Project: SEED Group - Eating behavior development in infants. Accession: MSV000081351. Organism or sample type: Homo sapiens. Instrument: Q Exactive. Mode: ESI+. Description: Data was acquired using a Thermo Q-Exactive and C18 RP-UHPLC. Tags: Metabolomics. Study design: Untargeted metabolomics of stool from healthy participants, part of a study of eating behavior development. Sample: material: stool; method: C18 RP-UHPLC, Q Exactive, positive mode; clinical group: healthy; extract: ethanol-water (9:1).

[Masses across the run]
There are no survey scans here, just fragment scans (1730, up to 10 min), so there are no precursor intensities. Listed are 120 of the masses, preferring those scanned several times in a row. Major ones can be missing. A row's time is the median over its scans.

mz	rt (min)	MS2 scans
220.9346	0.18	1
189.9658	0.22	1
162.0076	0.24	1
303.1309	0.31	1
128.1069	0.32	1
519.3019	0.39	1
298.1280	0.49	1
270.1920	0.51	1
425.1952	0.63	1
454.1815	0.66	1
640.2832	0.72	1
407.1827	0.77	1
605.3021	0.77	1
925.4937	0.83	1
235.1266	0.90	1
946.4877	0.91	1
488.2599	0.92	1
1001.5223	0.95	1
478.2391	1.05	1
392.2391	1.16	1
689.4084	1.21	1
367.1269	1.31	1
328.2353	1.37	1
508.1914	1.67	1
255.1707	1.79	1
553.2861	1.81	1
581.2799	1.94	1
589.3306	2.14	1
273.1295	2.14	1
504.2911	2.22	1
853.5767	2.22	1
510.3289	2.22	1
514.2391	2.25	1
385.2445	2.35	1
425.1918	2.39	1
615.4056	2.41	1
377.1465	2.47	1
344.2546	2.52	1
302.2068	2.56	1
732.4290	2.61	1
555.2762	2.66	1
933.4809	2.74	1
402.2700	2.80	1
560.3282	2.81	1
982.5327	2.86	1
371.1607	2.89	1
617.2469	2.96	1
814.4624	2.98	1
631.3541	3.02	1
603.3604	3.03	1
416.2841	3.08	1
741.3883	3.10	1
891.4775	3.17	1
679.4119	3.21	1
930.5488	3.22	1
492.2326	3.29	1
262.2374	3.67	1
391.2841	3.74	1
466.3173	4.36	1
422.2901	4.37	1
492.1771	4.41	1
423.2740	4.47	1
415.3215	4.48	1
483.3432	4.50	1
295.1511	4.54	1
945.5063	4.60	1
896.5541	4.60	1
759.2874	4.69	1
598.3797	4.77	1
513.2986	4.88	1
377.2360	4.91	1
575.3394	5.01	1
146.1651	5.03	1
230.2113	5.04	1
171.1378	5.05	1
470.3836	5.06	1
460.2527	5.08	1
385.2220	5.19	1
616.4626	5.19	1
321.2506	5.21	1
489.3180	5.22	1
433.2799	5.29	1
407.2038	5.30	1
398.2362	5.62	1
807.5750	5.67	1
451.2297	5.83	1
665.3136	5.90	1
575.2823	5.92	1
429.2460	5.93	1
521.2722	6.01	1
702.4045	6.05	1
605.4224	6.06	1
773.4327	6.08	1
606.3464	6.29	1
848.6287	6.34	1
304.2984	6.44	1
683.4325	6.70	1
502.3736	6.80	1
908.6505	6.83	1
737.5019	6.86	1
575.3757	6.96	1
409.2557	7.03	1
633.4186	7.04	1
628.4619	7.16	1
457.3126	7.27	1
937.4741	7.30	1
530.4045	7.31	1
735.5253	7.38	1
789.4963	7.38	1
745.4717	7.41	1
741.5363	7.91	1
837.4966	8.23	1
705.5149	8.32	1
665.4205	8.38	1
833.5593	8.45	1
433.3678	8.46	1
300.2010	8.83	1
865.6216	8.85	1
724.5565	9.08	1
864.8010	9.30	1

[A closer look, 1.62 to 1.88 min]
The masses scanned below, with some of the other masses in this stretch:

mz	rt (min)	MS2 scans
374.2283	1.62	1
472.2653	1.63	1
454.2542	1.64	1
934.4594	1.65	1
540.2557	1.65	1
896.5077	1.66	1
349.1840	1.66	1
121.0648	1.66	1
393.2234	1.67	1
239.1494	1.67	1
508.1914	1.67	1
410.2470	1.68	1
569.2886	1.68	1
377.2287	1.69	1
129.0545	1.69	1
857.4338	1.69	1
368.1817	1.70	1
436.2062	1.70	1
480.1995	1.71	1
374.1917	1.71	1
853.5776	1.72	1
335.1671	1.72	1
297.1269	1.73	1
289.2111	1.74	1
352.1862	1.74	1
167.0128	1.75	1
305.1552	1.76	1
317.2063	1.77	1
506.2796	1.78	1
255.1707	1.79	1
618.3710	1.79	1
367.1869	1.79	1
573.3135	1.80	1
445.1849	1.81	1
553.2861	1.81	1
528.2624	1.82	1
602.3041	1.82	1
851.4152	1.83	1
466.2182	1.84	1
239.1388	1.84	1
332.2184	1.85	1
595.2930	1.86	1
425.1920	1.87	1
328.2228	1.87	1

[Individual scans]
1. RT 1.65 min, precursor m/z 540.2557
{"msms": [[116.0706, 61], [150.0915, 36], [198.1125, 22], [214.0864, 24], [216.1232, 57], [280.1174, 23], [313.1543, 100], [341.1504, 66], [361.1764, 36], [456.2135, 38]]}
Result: Ion C25H38N3O10+, likely [M+H]+ of C25H37N3O10; structure open. Estimated probability 0.89.
Annotated peaks:
m/z 116.0706 C5H10NO2+
m/z 150.0915 C9H12NO+
m/z 198.1125 C10H16NO3+
m/z 214.0864 C13H12NO2+
m/z 216.1232 C10H18NO4+
m/z 280.1174 C14H18NO5+
m/z 313.1543 C18H21N2O3+
m/z 361.1764 C19H25N2O5+
m/z 456.2135 C24H30N3O6+
Candidates for C25H37N3O10 [M+H]+, with the chance of each:
CC(C)C(NCC(=O)C(O)C(O)C(O)CO)C(=O)NC(Cc1ccc(O)cc1)C(=O)N1CCCC1C(=O)O (in silico) (11%)
CC(C)C(NC(=O)C(Cc1ccc(O)cc1)NCC(=O)C(O)C(O)C(O)CO)C(=O)N1CCCC1C(=O)O (in silico) (6%)
none of these (83%)

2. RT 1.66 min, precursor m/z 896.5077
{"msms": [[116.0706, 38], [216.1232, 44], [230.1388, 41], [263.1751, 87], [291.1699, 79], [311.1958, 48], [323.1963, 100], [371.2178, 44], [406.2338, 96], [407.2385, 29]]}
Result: Low-mass fragments fit 116.0706 C5H10NO2+.

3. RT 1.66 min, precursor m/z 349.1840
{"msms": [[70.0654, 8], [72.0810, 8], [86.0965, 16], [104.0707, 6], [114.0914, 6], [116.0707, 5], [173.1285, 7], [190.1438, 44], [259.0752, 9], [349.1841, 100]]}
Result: Low-mass fragments fit 116.0707 C5H10NO2+, 114.0914 C6H12NO+, 104.0707 C4H10NO2+, 86.0965 C5H12N+, 72.0810 C4H10N+, 70.0654 C4H8N+. Often a marker: 86.0965 (leucine or isoleucine immonium), 70.0654 (proline immonium); isomers are possible.

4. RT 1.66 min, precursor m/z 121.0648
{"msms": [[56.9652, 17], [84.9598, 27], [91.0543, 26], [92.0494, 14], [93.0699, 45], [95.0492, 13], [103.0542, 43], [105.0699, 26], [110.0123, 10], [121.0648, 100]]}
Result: Composition C8H9O+; not identified further. Estimated probability 1.00.
Annotated peaks:
m/z 91.0543 C7H7+ (loss of CH2O)
m/z 93.0699 C7H9+ (loss of CO)
m/z 95.0492 C6H7O+ (loss of C2H2)
m/z 103.0542 C8H7+ (loss of H2O)
m/z 121.0648 precursor

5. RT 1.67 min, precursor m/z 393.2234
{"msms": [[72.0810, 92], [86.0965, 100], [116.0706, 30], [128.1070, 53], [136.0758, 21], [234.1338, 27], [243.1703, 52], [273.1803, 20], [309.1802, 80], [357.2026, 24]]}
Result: Ion C17H33N2O8+, likely [M+H]+ of C17H32N2O8; structure open. Estimated probability 0.74.
Annotated peaks:
m/z 72.0810 C4H10N+
m/z 86.0965 C5H12N+
m/z 116.0706 C5H10NO2+
m/z 128.1070 C7H14NO+
m/z 136.0758 C8H10NO+
m/z 234.1338 C10H20NO5+
m/z 243.1703 C12H23N2O3+
m/z 273.1803 C13H25N2O4+
m/z 309.1802 C16H25N2O4+
m/z 357.2026 C17H29N2O6+ (loss of 2 H2O)

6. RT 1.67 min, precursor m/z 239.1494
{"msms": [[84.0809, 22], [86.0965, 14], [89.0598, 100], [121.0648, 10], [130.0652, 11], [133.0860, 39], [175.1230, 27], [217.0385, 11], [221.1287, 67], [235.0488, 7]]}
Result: Low-mass fragments fit 89.0598 C4H9O2+, 86.0965 C5H12N+, 84.0809 C5H10N+. Often a marker: 89.0598 (polyethylene glycol unit), 84.0809 (lysine or pipecolate immonium); isomers are possible.

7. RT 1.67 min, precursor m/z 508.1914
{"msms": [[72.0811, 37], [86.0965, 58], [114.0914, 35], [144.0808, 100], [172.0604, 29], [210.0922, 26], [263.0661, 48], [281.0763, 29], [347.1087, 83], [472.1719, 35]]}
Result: Neutral losses: 2 H2O to 472.1719. Low-mass fragments fit 144.0808 C10H10N+, 114.0914 C6H12NO+, 86.0965 C5H12N+, 72.0811 C4H10N+. Often a marker: 86.0965 (leucine or isoleucine immonium); isomers are possible.

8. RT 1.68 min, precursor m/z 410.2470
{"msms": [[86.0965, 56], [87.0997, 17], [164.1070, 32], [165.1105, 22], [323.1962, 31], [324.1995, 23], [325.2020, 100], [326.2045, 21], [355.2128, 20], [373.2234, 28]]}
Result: Low-mass fragments fit 164.1070 C10H14NO+, 86.0965 C5H12N+. Often a marker: 86.0965 (leucine or isoleucine immonium); isomers are possible.

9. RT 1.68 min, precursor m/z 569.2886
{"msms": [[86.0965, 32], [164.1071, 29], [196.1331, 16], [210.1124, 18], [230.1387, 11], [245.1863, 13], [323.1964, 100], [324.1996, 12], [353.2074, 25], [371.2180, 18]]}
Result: Formula candidates: C28H45N2O8S+, score 0.17. Low-mass fragments fit 164.1071 C10H14NO+, 86.0965 C5H12N+. Often a marker: 86.0965 (leucine or isoleucine immonium); isomers are possible.

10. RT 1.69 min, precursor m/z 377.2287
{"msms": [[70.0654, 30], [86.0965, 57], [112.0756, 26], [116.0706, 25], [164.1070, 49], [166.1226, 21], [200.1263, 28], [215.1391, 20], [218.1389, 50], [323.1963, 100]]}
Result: Ion formula probably C17H33N2O7+. Estimated probability 0.63.
Annotated peaks:
m/z 70.0654 C4H8N+
m/z 86.0965 C5H12N+
m/z 112.0756 C6H10NO+
m/z 116.0706 C5H10NO2+
m/z 164.1070 C10H14NO+
m/z 166.1226 C10H16NO+
m/z 215.1391 C10H19N2O3+
m/z 218.1389 C10H20NO4+
m/z 323.1963 C17H27N2O4+ (loss of 3 H2O)

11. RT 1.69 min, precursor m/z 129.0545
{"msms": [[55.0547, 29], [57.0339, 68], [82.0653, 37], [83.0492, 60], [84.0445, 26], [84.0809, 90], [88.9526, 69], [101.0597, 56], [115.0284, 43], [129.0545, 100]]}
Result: Neutral losses: CO to 101.0597, CH2O2 to 83.0492, C2H2O3 to 55.0547. Low-mass fragments fit 101.0597 C5H9O2+, 84.0445 C4H6NO+, 83.0492 C5H7O+, 57.0339 C3H5O+, 55.0547 C4H7+. Often a marker: 84.0445 (glutamate or glutamine fragment); isomers are possible.

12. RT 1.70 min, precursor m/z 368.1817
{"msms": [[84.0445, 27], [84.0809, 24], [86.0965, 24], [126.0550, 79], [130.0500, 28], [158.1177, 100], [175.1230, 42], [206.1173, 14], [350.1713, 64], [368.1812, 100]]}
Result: Ion formula probably C17H26N3O6+. Estimated probability 0.84.
Annotated peaks:
m/z 84.0445 C4H6NO+
m/z 84.0809 C5H10N+
m/z 86.0965 C5H12N+
m/z 126.0550 C6H8NO2+
m/z 130.0500 C5H8NO3+
m/z 158.1177 C8H16NO2+
m/z 175.1230 C11H15N2+
m/z 206.1173 C12H16NO2+
m/z 350.1713 C17H24N3O5+ (loss of H2O)
m/z 368.1812 precursor

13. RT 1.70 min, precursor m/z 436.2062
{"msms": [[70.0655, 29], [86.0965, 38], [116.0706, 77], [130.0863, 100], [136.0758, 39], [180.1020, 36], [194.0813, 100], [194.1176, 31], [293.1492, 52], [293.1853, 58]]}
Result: Ion formula probably C21H30N3O7+. Estimated probability 0.59.
Annotated peaks:
m/z 70.0655 C4H8N+
m/z 86.0965 C5H12N+
m/z 116.0706 C5H10NO2+
m/z 130.0863 C6H12NO2+
m/z 136.0758 C8H10NO+
m/z 180.1020 C10H14NO2+
m/z 194.0813 C10H12NO3+
m/z 194.1176 C11H16NO2+
m/z 293.1492 C15H21N2O4+
m/z 293.1853 C16H25N2O3+

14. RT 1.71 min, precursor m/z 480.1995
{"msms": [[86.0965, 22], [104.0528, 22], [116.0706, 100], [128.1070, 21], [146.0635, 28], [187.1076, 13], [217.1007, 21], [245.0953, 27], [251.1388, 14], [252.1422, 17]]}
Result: Low-mass fragments fit 128.1070 C7H14NO+, 116.0706 C5H10NO2+, 86.0965 C5H12N+. Often a marker: 86.0965 (leucine or isoleucine immonium); isomers are possible.

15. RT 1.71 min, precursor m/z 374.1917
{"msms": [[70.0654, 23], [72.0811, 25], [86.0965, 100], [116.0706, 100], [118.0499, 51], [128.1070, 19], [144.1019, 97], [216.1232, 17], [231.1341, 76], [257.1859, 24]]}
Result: Ion C16H28N3O7+, likely [M+H]+ of C16H27N3O7; structure open. Estimated probability 0.98.
Annotated peaks:
m/z 70.0654 C4H8N+
m/z 72.0811 C4H10N+
m/z 86.0965 C5H12N+
m/z 116.0706 C5H10NO2+
m/z 118.0499 C4H8NO3+
m/z 128.1070 C7H14NO+
m/z 144.1019 C7H14NO2+
m/z 216.1232 C10H18NO4+
m/z 231.1341 C10H19N2O4+
m/z 257.1859 C13H25N2O3+

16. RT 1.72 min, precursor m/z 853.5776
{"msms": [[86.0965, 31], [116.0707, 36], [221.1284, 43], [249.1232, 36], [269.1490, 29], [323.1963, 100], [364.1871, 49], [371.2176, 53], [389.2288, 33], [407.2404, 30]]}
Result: Low-mass fragments fit 116.0707 C5H10NO2+, 86.0965 C5H12N+. Often a marker: 86.0965 (leucine or isoleucine immonium); isomers are possible.

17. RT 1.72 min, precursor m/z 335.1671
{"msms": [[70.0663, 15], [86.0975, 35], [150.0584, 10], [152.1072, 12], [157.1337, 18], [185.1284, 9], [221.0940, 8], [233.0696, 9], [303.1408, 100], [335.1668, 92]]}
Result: Neutral losses: CH4O to 303.1408.

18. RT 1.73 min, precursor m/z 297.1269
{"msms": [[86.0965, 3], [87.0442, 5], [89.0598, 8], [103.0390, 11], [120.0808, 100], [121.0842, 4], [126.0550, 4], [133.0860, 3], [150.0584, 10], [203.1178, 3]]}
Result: Tentative: H-Phe-Met-OH (C14H20N2O3S, [M+H]+), CSCCC(NC(=O)C(N)Cc1ccccc1)C(=O)O, or a close isomer.
Annotated peaks:
m/z 86.0965 C5H12N+
m/z 120.0808 C8H10N+
m/z 150.0584 C5H12NO2S+
m/z 203.1178 C12H15N2O+ (loss of C2H6O2S)

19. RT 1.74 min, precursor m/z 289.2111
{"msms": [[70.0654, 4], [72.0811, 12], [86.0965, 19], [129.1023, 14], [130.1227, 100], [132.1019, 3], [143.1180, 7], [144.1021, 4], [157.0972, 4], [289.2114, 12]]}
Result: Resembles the [M+H]+ spectrum of ValylIsoleucine (CCC(C)C(NC(=O)C(N)C(C)C)C(=O)O, m/z 231.1703); the precursor differs by +C3H6O. Likely C14H28N2O4, observed as [M+H]+. Treat the relationship as a lead only.
Annotated peaks:
m/z 70.0654 C4H8N+
m/z 72.0811 C4H10N+
m/z 86.0965 C5H12N+
m/z 129.1023 C6H13N2O+
m/z 130.1227 C7H16NO+
m/z 132.1019 C6H14NO2+
m/z 289.2114 precursor

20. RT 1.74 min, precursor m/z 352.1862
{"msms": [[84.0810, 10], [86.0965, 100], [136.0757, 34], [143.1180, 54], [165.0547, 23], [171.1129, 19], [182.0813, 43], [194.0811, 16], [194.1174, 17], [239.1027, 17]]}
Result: Ion C17H26N3O5+, likely [M+H]+ of C17H25N3O5; structure open. Estimated probability 0.96.
Annotated peaks:
m/z 84.0810 C5H10N+
m/z 86.0965 C5H12N+
m/z 136.0757 C8H10NO+
m/z 143.1180 C7H15N2O+
m/z 165.0547 C9H9O3+
m/z 171.1129 C8H15N2O2+
m/z 182.0813 C9H12NO3+
m/z 194.0811 C10H12NO3+
m/z 194.1174 C11H16NO2+
m/z 239.1027 C11H15N2O4+
Candidates for C17H25N3O5 [M+H]+, with the chance of each:
Gly-Leu-Tyr, CC(C)CC(NC(=O)CN)C(=O)NC(Cc1ccc(O)cc1)C(=O)O (7%)
Gly-Ile-Tyr, CCC(C)C(NC(=O)CN)C(=O)NC(Cc1ccc(O)cc1)C(=O)O (6%)
Ile-Gly-Tyr, CCC(C)C(N)C(=O)NCC(=O)NC(Cc1ccc(O)cc1)C(=O)O (6%)
Leu-Gly-Tyr, CC(C)CC(N)C(=O)NCC(=O)NC(Cc1ccc(O)cc1)C(=O)O (5%)
none of these (76%)

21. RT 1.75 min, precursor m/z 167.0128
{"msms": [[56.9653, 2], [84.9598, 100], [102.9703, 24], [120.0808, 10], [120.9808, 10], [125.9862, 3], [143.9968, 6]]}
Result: Likely calcium adduct ion: CaC5H7N2O2+. Estimated probability 0.86.

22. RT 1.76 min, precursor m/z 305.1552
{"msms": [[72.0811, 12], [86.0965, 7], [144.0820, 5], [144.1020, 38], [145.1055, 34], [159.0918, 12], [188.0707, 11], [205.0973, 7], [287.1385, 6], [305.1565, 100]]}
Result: Low-mass fragments fit 86.0965 C5H12N+, 72.0811 C4H10N+. Often a marker: 86.0965 (leucine or isoleucine immonium); isomers are possible.

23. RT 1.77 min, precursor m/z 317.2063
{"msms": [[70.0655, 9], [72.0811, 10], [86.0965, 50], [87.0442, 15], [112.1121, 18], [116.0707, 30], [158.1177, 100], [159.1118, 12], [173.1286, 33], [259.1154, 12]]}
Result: Ion C15H29N2O5+, likely [M+H]+ of C15H28N2O5; structure open. Estimated probability 0.95.
Annotated peaks:
m/z 70.0655 C4H8N+
m/z 72.0811 C4H10N+
m/z 86.0965 C5H12N+
m/z 87.0442 C4H7O2+
m/z 112.1121 C7H14N+
m/z 116.0707 C5H10NO2+
m/z 158.1177 C8H16NO2+
m/z 173.1286 C8H17N2O2+

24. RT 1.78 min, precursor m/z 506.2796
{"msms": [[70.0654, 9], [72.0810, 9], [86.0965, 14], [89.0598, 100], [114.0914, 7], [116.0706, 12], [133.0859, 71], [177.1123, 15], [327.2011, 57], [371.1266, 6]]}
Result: Ion C20H44NO13+, likely [M+NH4]+ of C20H40O13; structure open. Estimated probability 0.93. Likely class: Organooxygen compounds.
Annotated peaks:
m/z 89.0598 C4H9O2+
m/z 177.1123 C8H17O4+
m/z 327.2011 C14H31O8+
Candidates for C20H40O13 [M+NH4]+, with the chance of each:
OCCOCCOCCOCCOCCOCCOCCOC1OC(CO)C(O)C(O)C1O (in silico) (20%)
none of these (80%)

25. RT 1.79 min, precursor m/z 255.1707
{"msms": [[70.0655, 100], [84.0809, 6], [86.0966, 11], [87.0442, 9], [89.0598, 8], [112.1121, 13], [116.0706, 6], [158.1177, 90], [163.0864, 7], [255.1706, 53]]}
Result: Ion formula probably C13H23N2O3+. Estimated probability 0.80.
Annotated peaks:
m/z 70.0655 C4H8N+
m/z 84.0809 C5H10N+
m/z 86.0966 C5H12N+
m/z 87.0442 C4H7O2+
m/z 112.1121 C7H14N+
m/z 116.0706 C5H10NO2+
m/z 158.1177 C8H16NO2+ (loss of C5H7NO)
m/z 255.1706 precursor

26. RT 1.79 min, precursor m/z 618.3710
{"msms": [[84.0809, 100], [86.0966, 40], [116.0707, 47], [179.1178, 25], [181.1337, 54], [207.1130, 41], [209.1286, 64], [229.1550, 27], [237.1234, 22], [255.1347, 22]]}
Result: Ion C28H52N5O10+, likely [M+H]+ of C28H51N5O10; structure open. Estimated probability 0.77.
Annotated peaks:
m/z 84.0809 C5H10N+
m/z 86.0966 C5H12N+
m/z 116.0707 C5H10NO2+
m/z 179.1178 C10H15N2O+
m/z 181.1337 C10H17N2O+
m/z 207.1130 C11H15N2O2+
m/z 209.1286 C11H17N2O2+
m/z 229.1550 C11H21N2O3+
m/z 237.1234 C12H17N2O3+
m/z 255.1347 C12H19N2O4+

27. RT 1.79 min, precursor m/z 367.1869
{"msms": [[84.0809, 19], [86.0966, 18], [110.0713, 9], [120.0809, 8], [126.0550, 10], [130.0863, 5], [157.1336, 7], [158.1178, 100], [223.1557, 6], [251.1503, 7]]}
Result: Ion C18H27N2O6+, likely [M+H]+ of C18H26N2O6; structure open. A better scan would help confirm this. Estimated probability 0.70.
Annotated peaks:
m/z 84.0809 C5H10N+
m/z 86.0966 C5H12N+
m/z 120.0809 C8H10N+
m/z 126.0550 C6H8NO2+
m/z 130.0863 C6H12NO2+
m/z 157.1336 C8H17N2O+
m/z 158.1178 C8H16NO2+
m/z 251.1503 C11H23O6+

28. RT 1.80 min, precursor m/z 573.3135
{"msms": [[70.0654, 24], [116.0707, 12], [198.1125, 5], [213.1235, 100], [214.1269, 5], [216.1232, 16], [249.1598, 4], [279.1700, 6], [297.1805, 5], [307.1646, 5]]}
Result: Ion formula probably C26H45N4O10+. Estimated probability 0.88.
Annotated peaks:
m/z 70.0654 C4H8N+
m/z 116.0707 C5H10NO2+
m/z 198.1125 C10H16NO3+
m/z 213.1235 C10H17N2O3+
m/z 216.1232 C10H18NO4+
m/z 279.1700 C15H23N2O3+
m/z 297.1805 C15H25N2O4+
m/z 307.1646 C16H23N2O4+

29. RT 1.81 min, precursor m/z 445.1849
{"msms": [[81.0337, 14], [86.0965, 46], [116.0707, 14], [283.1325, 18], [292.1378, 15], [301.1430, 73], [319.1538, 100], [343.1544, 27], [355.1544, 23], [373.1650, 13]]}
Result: Neutral losses: C6H10O5 to 283.1325. Low-mass fragments fit 116.0707 C5H10NO2+, 86.0965 C5H12N+, 81.0337 C5H5O+. Often a marker: 86.0965 (leucine or isoleucine immonium); isomers are possible.

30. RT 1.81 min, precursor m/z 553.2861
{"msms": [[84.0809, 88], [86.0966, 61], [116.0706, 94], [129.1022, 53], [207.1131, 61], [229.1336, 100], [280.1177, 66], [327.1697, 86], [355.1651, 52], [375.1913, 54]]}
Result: Ion C26H41N4O9+, likely [M+H]+ of C26H40N4O9; structure open. Estimated probability 0.94.
Annotated peaks:
m/z 84.0809 C5H10N+
m/z 86.0966 C5H12N+
m/z 116.0706 C5H10NO2+
m/z 129.1022 C6H13N2O+
m/z 207.1131 C11H15N2O2+
m/z 229.1336 C14H17N2O+
m/z 280.1177 C14H18NO5+
m/z 327.1697 C19H23N2O3+
m/z 375.1913 C20H27N2O5+
Candidates for C26H40N4O9 [M+H]+, with the chance of each:
NCCCCC(NCC(=O)C(O)C(O)C(O)CO)C(=O)NC(Cc1ccccc1)C(=O)N1CCCC1C(=O)O (in silico) (13%)
NC(CCCCNCC(=O)C(O)C(O)C(O)CO)C(=O)NC(Cc1ccccc1)C(=O)N1CCCC1C(=O)O (in silico) (3%)
none of these (84%)

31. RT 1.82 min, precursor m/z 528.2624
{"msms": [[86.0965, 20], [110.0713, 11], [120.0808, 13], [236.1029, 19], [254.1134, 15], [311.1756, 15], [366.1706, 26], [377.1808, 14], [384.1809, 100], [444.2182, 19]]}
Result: Composition C20H43NNaO13+; not identified further. This ion alone may not settle the call.

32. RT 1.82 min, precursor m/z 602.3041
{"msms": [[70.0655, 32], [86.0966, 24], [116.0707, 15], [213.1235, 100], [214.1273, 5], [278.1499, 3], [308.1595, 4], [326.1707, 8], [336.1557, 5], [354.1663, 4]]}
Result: Low-mass fragments fit 116.0707 C5H10NO2+, 86.0966 C5H12N+, 70.0655 C4H8N+. Often a marker: 86.0966 (leucine or isoleucine immonium), 70.0655 (proline immonium); isomers are possible.

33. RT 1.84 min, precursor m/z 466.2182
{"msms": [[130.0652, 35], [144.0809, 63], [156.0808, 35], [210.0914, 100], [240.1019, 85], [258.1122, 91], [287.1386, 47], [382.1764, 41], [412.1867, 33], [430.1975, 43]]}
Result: Ion C22H32N3O8+, likely [M+H]+ of C22H31N3O8; structure open. Estimated probability 0.96. Likely class: Carboxylic acids and derivatives.
Annotated peaks:
m/z 130.0652 C9H8N+
m/z 144.0809 C10H10N+
m/z 156.0808 C11H10N+
m/z 210.0914 C14H12NO+
m/z 240.1019 C15H14NO2+
m/z 258.1122 C15H16NO3+
m/z 287.1386 C16H19N2O3+
m/z 382.1764 C21H24N3O4+
m/z 412.1867 C22H26N3O5+ (loss of 3 H2O)
m/z 430.1975 C22H28N3O6+ (loss of 2 H2O)

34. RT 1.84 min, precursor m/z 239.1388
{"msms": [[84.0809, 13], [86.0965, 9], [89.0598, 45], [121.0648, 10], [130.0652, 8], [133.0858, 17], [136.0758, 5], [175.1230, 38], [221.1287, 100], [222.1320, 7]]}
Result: Ion C12H19N2O3+, likely [M+H]+ of C12H18N2O3; structure open. Estimated probability 0.88.
Annotated peaks:
m/z 84.0809 C5H10N+
m/z 86.0965 C5H12N+
m/z 121.0648 C8H9O+
m/z 130.0652 C9H8N+
m/z 136.0758 C8H10NO+
m/z 175.1230 C11H15N2+ (loss of CH2O2 + H2O)
m/z 221.1287 C12H17N2O2+ (loss of H2O)

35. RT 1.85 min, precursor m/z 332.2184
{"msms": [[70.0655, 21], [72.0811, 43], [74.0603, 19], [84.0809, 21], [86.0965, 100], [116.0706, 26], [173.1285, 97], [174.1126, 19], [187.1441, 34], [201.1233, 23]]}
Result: Ion C15H30N3O5+, likely [M+H]+ of C15H29N3O5; structure open. Estimated probability 0.94.
Annotated peaks:
m/z 70.0655 C4H8N+
m/z 72.0811 C4H10N+
m/z 74.0603 C3H8NO+
m/z 84.0809 C5H10N+
m/z 86.0965 C5H12N+
m/z 116.0706 C5H10NO2+
m/z 173.1285 C8H17N2O2+
m/z 174.1126 C8H16NO3+
m/z 187.1441 C9H19N2O2+
m/z 201.1233 C9H17N2O3+
Candidates for C15H29N3O5 [M+H]+, with the chance of each:
Leu-Thr-Val, CC(C)CC(N)C(=O)NC(C(=O)NC(C(=O)O)C(C)C)C(C)O (7%)
Val-Thr-Leu, CC(C)CC(NC(=O)C(NC(=O)C(N)C(C)C)C(C)O)C(=O)O (7%)
none of these (86%)

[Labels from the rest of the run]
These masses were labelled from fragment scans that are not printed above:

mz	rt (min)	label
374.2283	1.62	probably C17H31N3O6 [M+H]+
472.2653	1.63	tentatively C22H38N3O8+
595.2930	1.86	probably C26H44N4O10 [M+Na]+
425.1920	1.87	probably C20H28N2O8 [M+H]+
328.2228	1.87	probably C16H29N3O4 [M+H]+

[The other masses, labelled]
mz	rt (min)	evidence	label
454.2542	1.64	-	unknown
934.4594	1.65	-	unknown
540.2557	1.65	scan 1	probably C25H37N3O10 [M+H]+
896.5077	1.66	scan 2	unknown
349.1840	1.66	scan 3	unknown
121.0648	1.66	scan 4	C8H9O+
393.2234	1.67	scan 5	probably C17H32N2O8 [M+H]+
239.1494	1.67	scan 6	unknown
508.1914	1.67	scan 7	unknown
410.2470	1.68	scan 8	unknown
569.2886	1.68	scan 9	unknown
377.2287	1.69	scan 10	tentatively C17H33N2O7+
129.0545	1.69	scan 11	unknown
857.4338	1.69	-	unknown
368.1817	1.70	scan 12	tentatively C17H26N3O6+
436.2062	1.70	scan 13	tentatively C21H30N3O7+
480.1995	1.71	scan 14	unknown
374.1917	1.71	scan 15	probably C16H27N3O7 [M+H]+
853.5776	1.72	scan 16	unknown
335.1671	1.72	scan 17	unknown
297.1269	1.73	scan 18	tentatively H-Phe-Met-OH or an isomer, C14H20N2O3S [M+H]+
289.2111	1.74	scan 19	probably C14H28N2O4 [M+H]+
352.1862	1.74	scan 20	probably C17H25N3O5 [M+H]+
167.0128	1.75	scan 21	probably a calcium adduct ion
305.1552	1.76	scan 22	unknown
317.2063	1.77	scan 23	probably C15H28N2O5 [M+H]+
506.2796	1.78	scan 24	probably C20H40O13 [M+NH4]+
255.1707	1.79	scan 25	tentatively C13H23N2O3+
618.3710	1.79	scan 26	probably C28H51N5O10 [M+H]+
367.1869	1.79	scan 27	probably C18H26N2O6 [M+H]+
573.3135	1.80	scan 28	tentatively C26H45N4O10+
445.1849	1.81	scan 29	unknown
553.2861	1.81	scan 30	probably C26H40N4O9 [M+H]+
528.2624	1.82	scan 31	probably C20H43NNaO13+
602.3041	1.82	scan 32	unknown
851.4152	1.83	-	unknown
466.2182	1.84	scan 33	probably C22H31N3O8 [M+H]+
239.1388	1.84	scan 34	probably C12H18N2O3 [M+H]+
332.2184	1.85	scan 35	probably C15H29N3O5 [M+H]+